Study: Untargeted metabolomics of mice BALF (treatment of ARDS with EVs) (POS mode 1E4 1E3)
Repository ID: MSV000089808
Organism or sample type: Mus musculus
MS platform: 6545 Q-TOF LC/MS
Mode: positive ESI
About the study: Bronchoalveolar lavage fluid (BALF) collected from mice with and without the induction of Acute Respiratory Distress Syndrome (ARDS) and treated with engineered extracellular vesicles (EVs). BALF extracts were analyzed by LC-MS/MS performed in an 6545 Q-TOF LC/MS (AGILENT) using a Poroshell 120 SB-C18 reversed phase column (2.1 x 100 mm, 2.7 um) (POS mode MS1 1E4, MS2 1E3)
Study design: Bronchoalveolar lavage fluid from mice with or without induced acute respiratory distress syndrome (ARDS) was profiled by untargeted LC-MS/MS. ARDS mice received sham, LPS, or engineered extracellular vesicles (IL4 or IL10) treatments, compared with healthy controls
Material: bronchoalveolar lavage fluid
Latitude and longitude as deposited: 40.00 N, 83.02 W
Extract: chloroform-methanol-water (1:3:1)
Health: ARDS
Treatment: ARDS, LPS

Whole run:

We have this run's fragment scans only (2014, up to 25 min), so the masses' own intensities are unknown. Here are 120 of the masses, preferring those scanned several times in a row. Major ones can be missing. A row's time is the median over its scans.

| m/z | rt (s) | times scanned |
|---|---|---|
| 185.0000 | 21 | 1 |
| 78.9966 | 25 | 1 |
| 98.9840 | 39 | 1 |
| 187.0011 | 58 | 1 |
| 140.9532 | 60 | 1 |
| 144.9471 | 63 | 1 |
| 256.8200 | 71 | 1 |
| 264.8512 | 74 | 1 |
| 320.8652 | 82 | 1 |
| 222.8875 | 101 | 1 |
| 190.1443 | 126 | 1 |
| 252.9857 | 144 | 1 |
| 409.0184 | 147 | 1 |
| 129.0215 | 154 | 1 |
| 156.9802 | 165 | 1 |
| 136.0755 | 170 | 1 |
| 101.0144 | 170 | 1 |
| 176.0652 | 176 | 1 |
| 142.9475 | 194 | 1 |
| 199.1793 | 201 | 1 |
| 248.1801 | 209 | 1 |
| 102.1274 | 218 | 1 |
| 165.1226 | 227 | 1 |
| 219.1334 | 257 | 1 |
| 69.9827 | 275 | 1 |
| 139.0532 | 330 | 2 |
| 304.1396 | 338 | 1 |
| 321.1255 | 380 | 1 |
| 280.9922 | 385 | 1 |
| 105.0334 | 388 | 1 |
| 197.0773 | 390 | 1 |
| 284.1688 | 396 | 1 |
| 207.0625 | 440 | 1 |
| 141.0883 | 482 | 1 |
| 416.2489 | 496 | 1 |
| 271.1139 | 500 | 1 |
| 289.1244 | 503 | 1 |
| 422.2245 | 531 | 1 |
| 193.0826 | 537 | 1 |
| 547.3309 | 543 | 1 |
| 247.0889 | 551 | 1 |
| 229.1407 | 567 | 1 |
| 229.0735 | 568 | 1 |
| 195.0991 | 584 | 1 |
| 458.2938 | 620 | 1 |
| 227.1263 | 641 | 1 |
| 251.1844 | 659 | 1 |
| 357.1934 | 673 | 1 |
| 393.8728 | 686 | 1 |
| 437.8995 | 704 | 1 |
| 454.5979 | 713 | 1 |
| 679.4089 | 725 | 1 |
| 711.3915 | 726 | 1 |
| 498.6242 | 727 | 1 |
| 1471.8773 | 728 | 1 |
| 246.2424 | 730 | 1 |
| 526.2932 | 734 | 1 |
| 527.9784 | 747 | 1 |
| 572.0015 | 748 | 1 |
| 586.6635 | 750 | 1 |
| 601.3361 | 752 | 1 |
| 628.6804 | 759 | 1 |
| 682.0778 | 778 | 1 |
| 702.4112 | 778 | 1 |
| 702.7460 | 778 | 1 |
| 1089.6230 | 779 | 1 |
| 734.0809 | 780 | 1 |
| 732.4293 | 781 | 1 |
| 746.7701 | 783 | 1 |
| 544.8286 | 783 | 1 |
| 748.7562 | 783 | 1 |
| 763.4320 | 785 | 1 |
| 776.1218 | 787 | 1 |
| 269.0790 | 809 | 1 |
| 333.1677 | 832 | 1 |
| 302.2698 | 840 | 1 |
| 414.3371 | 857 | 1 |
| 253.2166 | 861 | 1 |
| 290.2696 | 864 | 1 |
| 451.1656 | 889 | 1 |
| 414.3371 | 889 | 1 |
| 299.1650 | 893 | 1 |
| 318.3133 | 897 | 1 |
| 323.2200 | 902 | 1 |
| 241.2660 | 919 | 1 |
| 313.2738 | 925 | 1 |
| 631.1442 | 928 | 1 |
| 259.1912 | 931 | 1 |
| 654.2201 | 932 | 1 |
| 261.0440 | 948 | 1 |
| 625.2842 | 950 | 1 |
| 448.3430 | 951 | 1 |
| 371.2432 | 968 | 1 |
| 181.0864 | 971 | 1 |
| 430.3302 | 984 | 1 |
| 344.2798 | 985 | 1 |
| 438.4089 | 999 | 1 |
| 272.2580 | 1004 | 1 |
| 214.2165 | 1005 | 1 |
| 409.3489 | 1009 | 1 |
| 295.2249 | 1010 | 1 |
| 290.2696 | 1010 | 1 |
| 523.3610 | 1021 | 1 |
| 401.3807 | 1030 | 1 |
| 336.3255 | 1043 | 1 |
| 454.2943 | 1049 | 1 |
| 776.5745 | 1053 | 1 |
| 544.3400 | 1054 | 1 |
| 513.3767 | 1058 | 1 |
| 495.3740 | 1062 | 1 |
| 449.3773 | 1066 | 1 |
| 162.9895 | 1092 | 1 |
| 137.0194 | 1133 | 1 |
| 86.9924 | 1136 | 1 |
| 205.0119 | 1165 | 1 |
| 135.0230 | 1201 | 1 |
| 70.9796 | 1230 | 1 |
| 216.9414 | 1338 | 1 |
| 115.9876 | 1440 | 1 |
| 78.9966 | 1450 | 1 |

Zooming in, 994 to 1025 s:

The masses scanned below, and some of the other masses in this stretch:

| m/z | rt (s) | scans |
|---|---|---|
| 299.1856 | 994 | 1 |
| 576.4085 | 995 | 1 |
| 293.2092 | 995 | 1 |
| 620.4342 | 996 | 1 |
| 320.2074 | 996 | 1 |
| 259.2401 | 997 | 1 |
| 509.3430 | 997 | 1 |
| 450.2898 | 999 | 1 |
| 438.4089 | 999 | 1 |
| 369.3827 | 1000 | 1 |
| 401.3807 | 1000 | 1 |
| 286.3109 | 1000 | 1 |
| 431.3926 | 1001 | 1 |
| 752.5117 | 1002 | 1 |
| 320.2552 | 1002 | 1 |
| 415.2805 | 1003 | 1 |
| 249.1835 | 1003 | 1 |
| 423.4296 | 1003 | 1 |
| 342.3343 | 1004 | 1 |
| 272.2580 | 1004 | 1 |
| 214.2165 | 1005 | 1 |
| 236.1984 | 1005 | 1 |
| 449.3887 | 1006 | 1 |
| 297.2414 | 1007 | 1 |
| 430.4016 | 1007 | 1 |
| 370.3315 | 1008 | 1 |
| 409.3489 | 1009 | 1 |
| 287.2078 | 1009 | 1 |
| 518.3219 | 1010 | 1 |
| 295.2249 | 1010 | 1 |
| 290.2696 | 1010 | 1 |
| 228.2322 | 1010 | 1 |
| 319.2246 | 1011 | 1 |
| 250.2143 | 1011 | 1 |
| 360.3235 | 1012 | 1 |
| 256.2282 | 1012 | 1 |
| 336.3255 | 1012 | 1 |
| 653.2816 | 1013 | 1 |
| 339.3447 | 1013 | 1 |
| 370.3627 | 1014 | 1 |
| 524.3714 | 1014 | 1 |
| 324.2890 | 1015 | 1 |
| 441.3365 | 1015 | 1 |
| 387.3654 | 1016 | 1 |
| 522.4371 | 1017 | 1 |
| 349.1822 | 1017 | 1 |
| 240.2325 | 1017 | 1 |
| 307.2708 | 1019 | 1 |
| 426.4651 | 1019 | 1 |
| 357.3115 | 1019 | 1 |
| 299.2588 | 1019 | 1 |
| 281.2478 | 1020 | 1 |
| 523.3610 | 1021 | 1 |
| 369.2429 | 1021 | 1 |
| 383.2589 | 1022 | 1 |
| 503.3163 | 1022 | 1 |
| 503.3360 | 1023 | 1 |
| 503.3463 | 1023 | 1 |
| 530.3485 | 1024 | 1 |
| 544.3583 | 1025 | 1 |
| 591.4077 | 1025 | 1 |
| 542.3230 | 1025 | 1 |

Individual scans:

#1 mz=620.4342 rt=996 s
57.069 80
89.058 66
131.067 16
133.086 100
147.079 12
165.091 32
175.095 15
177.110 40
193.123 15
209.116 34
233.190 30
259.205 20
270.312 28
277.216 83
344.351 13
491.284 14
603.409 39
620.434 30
Composition C32H62NO10+; not identified further. (p = 1.00).
Peak formulas, by exact mass:
57.069 C4H9+
89.058 C4H9O2+
133.086 C6H13O3+
147.079 C10H11O+
165.091 C10H13O2+
175.095 C8H15O4+
177.110 C8H17O4+
193.123 C12H17O2+
209.116 C12H17O3+
233.190 C16H25O+
259.205 C18H27O+
270.312 C18H40N+
277.216 C18H29O2+
344.351 C21H46NO2+
491.284 C24H43O10+
603.409 C32H59O10+
620.434 C32H62NO10+ precursor

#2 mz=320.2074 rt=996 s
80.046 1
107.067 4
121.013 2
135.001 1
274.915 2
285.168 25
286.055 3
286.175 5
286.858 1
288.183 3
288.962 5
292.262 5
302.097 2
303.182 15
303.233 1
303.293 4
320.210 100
Mass differences fit NH3 to 303.182, CH4O to 288.183, H2O + NH3 to 285.168. Tentative formulas, best first: C15H30NO6+, score 0.32. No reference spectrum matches.

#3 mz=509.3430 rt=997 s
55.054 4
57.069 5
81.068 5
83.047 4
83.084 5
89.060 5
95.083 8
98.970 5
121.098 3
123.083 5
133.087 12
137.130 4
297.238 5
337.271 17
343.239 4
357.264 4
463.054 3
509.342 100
No formula scored well. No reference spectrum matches.

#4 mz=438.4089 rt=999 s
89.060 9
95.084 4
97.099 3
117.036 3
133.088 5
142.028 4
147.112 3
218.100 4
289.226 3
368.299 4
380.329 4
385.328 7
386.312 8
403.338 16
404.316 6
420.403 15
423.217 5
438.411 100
No formula scored well. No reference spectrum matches.

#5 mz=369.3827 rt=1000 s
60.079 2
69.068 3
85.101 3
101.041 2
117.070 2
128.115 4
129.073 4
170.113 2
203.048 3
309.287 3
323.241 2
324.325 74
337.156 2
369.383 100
Mass differences fit C2H7N to 324.325. Tentative formulas, best first: C23H49N2O+, score 0.34. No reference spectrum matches.

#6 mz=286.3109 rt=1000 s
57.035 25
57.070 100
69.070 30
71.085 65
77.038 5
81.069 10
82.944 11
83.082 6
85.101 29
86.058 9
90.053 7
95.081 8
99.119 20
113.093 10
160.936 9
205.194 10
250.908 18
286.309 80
Composition C18H40NO+; not identified further. (p = 1.00).
Peak formulas, by exact mass:
57.035 C3H5O+
57.070 C4H9+
69.070 C5H9+
71.085 C5H11+
81.069 C6H9+
85.101 C6H13+
286.309 C18H40NO+ precursor

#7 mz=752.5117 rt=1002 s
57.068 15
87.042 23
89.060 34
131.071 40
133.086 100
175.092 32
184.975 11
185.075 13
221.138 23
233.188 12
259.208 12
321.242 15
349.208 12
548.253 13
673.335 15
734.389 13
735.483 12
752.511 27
Best ion formula, uncertain: C38H74NO13+. (p = 0.57).
Peak formulas, by exact mass:
57.068 C4H9+
89.060 C4H9O2+
131.071 C6H11O3+
133.086 C6H13O3+
221.138 C10H21O5+
233.188 C16H25O+
259.208 C18H27O+
321.242 C20H33O3+
735.483 C38H71O13+
752.511 C38H74NO13+ precursor
Structure candidates for C38H70O13 [M+NH4]+, most likely first:
CCCCCCCCc1ccc(OCCOCCOCCOCCOCCOCCOCCOCCOCCOCCOCCOCCO)cc1, p=0.10
CC(C)(C)CC(C)(C)c1ccc(OCCOCCOCCOCCOCCOCCOCCOCCOCCOCCOCCOCCO)cc1, p=0.03
something else, p=0.87

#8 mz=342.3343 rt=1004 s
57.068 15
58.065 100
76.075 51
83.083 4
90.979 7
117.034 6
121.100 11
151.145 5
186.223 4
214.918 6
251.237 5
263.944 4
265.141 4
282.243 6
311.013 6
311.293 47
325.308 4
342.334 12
Likely formula C21H43NO2 ([M+H]+, ion C21H44NO2+). (p = 0.94).
Peak formulas, by exact mass:
57.068 C4H9+
58.065 C3H8N+
76.075 C3H10NO+
121.100 C9H13+
186.223 C12H28N+
311.293 C20H39O2+
342.334 C21H44NO2+ precursor

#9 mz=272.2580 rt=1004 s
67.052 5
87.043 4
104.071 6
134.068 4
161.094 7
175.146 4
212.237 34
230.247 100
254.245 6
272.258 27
Tentatively N-dodecyl-N-(2-hydroxyethyl)acetamide, CCCCCCCCCCCCN(CCO)C(C)=O or a related isomer (C16H33NO2, [M+H]+). (p = 0.66). Likely class: Carboxylic acids and derivatives.
Peak formulas, by exact mass:
104.071 C4H10NO2+
212.237 C14H30N+
230.247 C14H32NO+
254.245 C16H32NO+
272.258 C16H34NO2+ precursor

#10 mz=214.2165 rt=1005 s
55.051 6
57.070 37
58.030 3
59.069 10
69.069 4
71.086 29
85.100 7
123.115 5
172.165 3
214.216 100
Composition C13H28NO+; not identified further. (p = 1.00).
Peak formulas, by exact mass:
57.070 C4H9+
58.030 C2H4NO+
69.069 C5H9+
71.086 C5H11+
85.100 C6H13+
214.216 C13H28NO+ precursor

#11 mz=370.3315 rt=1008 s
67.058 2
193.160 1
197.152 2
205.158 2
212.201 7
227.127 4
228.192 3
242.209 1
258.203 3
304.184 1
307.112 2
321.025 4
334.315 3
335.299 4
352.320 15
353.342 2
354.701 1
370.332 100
Best ion formula, uncertain: C22H44NO3+. (p = 0.80).
Peak formulas, by exact mass:
193.160 C13H21O+
197.152 C12H21O2+
212.201 C13H26NO+
242.209 C14H28NO2+
258.203 C14H28NO3+
352.320 C22H42NO2+
370.332 C22H44NO3+ precursor

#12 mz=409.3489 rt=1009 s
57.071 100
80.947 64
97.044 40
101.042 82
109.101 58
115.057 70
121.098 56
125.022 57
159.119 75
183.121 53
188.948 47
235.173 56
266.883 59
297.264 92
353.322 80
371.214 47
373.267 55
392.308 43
No formula scored well. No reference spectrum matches.

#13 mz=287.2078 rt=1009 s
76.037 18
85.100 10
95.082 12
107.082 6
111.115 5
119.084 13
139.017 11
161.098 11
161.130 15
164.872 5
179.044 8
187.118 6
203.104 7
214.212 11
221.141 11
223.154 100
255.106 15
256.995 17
Tentative formulas, best first: C13H27N4O3+, score 0.22. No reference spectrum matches.

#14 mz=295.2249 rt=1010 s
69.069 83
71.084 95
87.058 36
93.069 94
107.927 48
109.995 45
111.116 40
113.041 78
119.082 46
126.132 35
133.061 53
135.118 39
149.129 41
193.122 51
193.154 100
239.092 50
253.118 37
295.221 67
Best ion formula, uncertain: C16H32NaO3+. Another ion of the same compound would help confirm this. (p = 0.83).
Peak formulas, by exact mass:
69.069 C5H9+
71.084 C5H11+
93.069 C7H9+
111.116 C8H15+
135.118 C10H15+
193.154 C11H22NaO+
295.221 C16H32NaO3+ precursor

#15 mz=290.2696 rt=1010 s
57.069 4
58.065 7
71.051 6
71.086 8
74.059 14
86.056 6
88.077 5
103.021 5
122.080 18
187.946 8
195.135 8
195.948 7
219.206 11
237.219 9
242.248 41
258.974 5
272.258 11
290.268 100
Best ion formula, uncertain: C16H36NO3+. (p = 0.84).
Peak formulas, by exact mass:
57.069 C4H9+
58.065 C3H8N+
71.086 C5H11+
74.059 C3H8NO+
88.077 C4H10NO+
122.080 C4H12NO3+
237.219 C16H29O+
242.248 C15H32NO+
272.258 C16H34NO2+
290.268 C16H36NO3+ precursor

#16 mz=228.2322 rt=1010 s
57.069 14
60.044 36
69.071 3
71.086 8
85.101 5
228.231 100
Likely formula C14H29NO ([M+H]+, ion C14H30NO+). (p = 0.92).
Peak formulas, by exact mass:
57.069 C4H9+
60.044 C2H6NO+
69.071 C5H9+
71.086 C5H11+
85.101 C6H13+
228.231 C14H30NO+ precursor
Structure candidates for C14H29NO [M+H]+, most likely first:
N-dodecylacetamide, CCCCCCCCCCCCNC(C)=O, p=0.48
something else, p=0.52

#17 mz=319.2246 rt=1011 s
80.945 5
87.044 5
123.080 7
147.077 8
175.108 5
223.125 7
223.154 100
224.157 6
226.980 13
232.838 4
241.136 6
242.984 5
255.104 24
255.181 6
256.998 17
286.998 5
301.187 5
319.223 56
Tentative formulas, best first: C15H31N2O5+, score 0.17. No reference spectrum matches.

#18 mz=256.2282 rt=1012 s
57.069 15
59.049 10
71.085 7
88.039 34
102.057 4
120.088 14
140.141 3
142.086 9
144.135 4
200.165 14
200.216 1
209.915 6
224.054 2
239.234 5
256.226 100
Mass differences fit C4H8 to 200.165. No formula scored well. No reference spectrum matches.

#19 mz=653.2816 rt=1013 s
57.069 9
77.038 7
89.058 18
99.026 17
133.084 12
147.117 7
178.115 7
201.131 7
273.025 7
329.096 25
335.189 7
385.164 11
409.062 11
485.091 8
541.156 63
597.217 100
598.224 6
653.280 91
Mass differences fit C4H8 to 597.217. No formula scored well. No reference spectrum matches.

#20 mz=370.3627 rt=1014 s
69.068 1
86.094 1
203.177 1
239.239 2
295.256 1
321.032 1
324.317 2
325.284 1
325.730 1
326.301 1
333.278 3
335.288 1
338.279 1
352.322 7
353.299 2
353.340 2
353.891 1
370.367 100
No formula scored well. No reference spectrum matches.

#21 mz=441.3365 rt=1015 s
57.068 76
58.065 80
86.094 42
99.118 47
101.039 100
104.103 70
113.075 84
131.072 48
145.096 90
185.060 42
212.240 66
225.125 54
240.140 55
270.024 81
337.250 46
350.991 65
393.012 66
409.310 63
Mass differences fit CH4O to 409.310. No formula scored well. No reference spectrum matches.

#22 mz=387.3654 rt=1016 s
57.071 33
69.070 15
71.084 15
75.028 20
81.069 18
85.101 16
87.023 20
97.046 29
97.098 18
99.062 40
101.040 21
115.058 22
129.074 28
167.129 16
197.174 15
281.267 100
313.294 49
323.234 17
No formula scored well. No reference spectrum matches.

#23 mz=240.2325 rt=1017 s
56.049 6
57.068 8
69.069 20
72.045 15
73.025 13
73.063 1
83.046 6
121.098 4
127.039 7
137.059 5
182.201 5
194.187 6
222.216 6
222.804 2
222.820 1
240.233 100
Best ion formula, uncertain: C15H30NO+. (p = 0.54).
Peak formulas, by exact mass:
56.049 C3H6N+
69.069 C5H9+
72.045 C3H6NO+
194.187 C13H24N+
240.233 C15H30NO+ precursor

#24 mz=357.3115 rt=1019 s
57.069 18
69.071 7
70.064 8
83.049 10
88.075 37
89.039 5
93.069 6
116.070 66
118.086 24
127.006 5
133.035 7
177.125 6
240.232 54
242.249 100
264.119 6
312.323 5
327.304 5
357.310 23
Composition C20H41N2O3+; not identified further. (p = 0.94).
Peak formulas, by exact mass:
57.069 C4H9+
69.071 C5H9+
70.064 C4H8N+
83.049 C5H7O+
88.075 C4H10NO+
89.039 C7H5+
93.069 C7H9+
116.070 C5H10NO2+
118.086 C5H12NO2+
177.125 C7H17N2O3+
240.232 C15H30NO+
242.249 C15H32NO+
357.310 C20H41N2O3+ precursor

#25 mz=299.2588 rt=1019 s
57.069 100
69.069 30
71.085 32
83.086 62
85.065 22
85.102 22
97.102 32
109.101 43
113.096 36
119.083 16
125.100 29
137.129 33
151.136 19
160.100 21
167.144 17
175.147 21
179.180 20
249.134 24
Composition C18H35O3+; not identified further. (p = 0.94).
Peak formulas, by exact mass:
57.069 C4H9+
69.069 C5H9+
71.085 C5H11+
83.086 C6H11+
85.065 C5H9O+
85.102 C6H13+
97.102 C7H13+
109.101 C8H13+
113.096 C7H13O+
167.144 C11H19O+
179.180 C13H23+
Structure candidates, most likely first:
9,10-Dihydroxystearic acid, CCCCCCCCC(O)C(O)CCCCCCCC(=O)O as [M+H-H2O]+, p=0.24
FA 18:1+1O, CCCCCCCCC1OC1CCCCCCCC(=O)O as [M+H]+, p=0.11
something else, p=0.65

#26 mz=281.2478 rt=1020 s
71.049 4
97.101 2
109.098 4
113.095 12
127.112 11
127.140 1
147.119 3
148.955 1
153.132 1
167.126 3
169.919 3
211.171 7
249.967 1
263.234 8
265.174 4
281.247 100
Best ion formula, uncertain: C18H33O2+. (p = 0.79).
Peak formulas, by exact mass:
71.049 C4H7O+
97.101 C7H13+
113.095 C7H13O+
127.112 C8H15O+
211.171 C13H23O2+
263.234 C18H31O+
281.247 C18H33O2+ precursor

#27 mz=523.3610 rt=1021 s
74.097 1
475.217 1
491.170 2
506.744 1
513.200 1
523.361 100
Best ion formula, uncertain: C28H52NaO7+. Another ion of the same compound would help confirm this.

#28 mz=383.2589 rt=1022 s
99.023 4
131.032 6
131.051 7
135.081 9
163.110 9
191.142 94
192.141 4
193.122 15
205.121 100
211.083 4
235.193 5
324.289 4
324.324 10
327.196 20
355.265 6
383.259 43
Likely formula C25H34O3 ([M+H]+, ion C25H35O3+). (p = 0.83).
Peak formulas, by exact mass:
135.081 C9H11O+
163.110 C11H15O+
191.142 C13H19O+
193.122 C12H17O2+
205.121 C13H17O2+
327.196 C21H27O3+
355.265 C24H35O2+
383.259 C25H35O3+ precursor

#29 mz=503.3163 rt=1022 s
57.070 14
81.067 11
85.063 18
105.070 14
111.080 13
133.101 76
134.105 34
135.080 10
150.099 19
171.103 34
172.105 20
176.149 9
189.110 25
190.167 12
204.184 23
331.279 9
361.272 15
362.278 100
Tentatively CCCc1ccc(C2OC(C(O)CO)C3OC(c4ccc(CCC)cc4)OC(CCC)C3O2)cc1 or a related isomer (C29H40O6, [M+NH4]+). What was isolated is the M+1 isotope of that ion. (p = 0.53)

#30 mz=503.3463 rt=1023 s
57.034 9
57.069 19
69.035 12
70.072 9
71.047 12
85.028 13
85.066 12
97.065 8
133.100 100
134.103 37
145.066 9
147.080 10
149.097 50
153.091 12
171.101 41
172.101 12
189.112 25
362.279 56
Tentative formulas, best first: C29H47N2O5+, score 0.31. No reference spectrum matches.

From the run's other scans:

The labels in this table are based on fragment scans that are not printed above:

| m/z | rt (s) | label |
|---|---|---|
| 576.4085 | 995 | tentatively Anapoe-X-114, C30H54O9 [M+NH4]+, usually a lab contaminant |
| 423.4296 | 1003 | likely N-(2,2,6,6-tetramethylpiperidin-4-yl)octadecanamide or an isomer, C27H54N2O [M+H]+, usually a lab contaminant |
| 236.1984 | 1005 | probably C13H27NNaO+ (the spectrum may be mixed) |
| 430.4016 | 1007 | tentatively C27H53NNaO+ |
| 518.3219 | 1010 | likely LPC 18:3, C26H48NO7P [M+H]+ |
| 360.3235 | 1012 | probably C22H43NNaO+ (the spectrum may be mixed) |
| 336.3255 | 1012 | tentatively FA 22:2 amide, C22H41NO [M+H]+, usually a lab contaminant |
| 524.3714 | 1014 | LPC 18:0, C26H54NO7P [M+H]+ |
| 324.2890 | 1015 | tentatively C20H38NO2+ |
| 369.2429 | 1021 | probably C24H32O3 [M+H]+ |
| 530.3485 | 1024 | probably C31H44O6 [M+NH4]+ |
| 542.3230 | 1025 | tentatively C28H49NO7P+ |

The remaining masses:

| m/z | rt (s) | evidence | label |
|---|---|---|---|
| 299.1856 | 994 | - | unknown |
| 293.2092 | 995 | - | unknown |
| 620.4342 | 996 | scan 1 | C32H62NO10+, in a PEG-type series, so probably a contaminant |
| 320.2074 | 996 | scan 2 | unknown |
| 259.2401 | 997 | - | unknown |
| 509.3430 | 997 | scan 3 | unknown |
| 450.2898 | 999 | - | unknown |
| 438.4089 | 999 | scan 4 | unknown |
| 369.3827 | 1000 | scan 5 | unknown |
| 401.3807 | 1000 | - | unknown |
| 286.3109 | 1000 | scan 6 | C18H40NO+ |
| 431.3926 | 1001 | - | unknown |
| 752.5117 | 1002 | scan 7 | tentatively C38H74NO13+ |
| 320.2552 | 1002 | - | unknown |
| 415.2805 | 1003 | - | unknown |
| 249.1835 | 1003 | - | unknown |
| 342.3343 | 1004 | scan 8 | probably C21H43NO2 [M+H]+ |
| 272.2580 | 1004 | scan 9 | tentatively N-dodecyl-N-(2-hydroxyethyl)acetamide or an isomer, C16H33NO2 [M+H]+, usually a lab contaminant |
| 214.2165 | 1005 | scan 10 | C13H28NO+ |
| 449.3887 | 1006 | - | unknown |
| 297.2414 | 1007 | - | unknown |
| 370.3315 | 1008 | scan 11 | tentatively C22H44NO3+ |
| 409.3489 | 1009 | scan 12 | unknown |
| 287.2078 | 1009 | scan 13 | unknown |
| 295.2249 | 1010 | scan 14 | tentatively C16H32NaO3+ |
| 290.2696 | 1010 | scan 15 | tentatively C16H36NO3+ |
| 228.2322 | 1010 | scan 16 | probably C14H29NO [M+H]+ |
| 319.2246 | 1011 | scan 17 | unknown |
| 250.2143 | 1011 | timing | probably [M+Na]+ of the molecule that gives 228.2322 (C14H29NO) |
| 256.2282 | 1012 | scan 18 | unknown |
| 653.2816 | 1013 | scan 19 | unknown |
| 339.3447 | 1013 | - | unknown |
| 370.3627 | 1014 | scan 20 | unknown |
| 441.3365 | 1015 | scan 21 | unknown |
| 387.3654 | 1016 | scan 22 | unknown |
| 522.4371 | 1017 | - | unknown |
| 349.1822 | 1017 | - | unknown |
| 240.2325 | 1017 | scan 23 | tentatively C15H30NO+ |
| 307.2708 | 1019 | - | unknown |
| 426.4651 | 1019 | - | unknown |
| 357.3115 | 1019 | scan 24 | C20H41N2O3+ |
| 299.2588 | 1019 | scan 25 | C18H35O3+ |
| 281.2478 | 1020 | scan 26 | tentatively C18H33O2+ |
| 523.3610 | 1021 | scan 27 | tentatively C28H52NaO7+ |
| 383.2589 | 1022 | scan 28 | probably C25H34O3 [M+H]+ |
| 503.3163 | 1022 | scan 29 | perhaps an isotope peak of C29H44NO6+ |
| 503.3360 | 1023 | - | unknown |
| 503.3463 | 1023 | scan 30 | unknown |
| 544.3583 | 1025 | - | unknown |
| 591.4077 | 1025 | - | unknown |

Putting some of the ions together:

- At 1010 s, 2 masses probably come from one molecule, C14H29NO: 228.2322 [M+H]+ and 250.2143 [M+Na]+.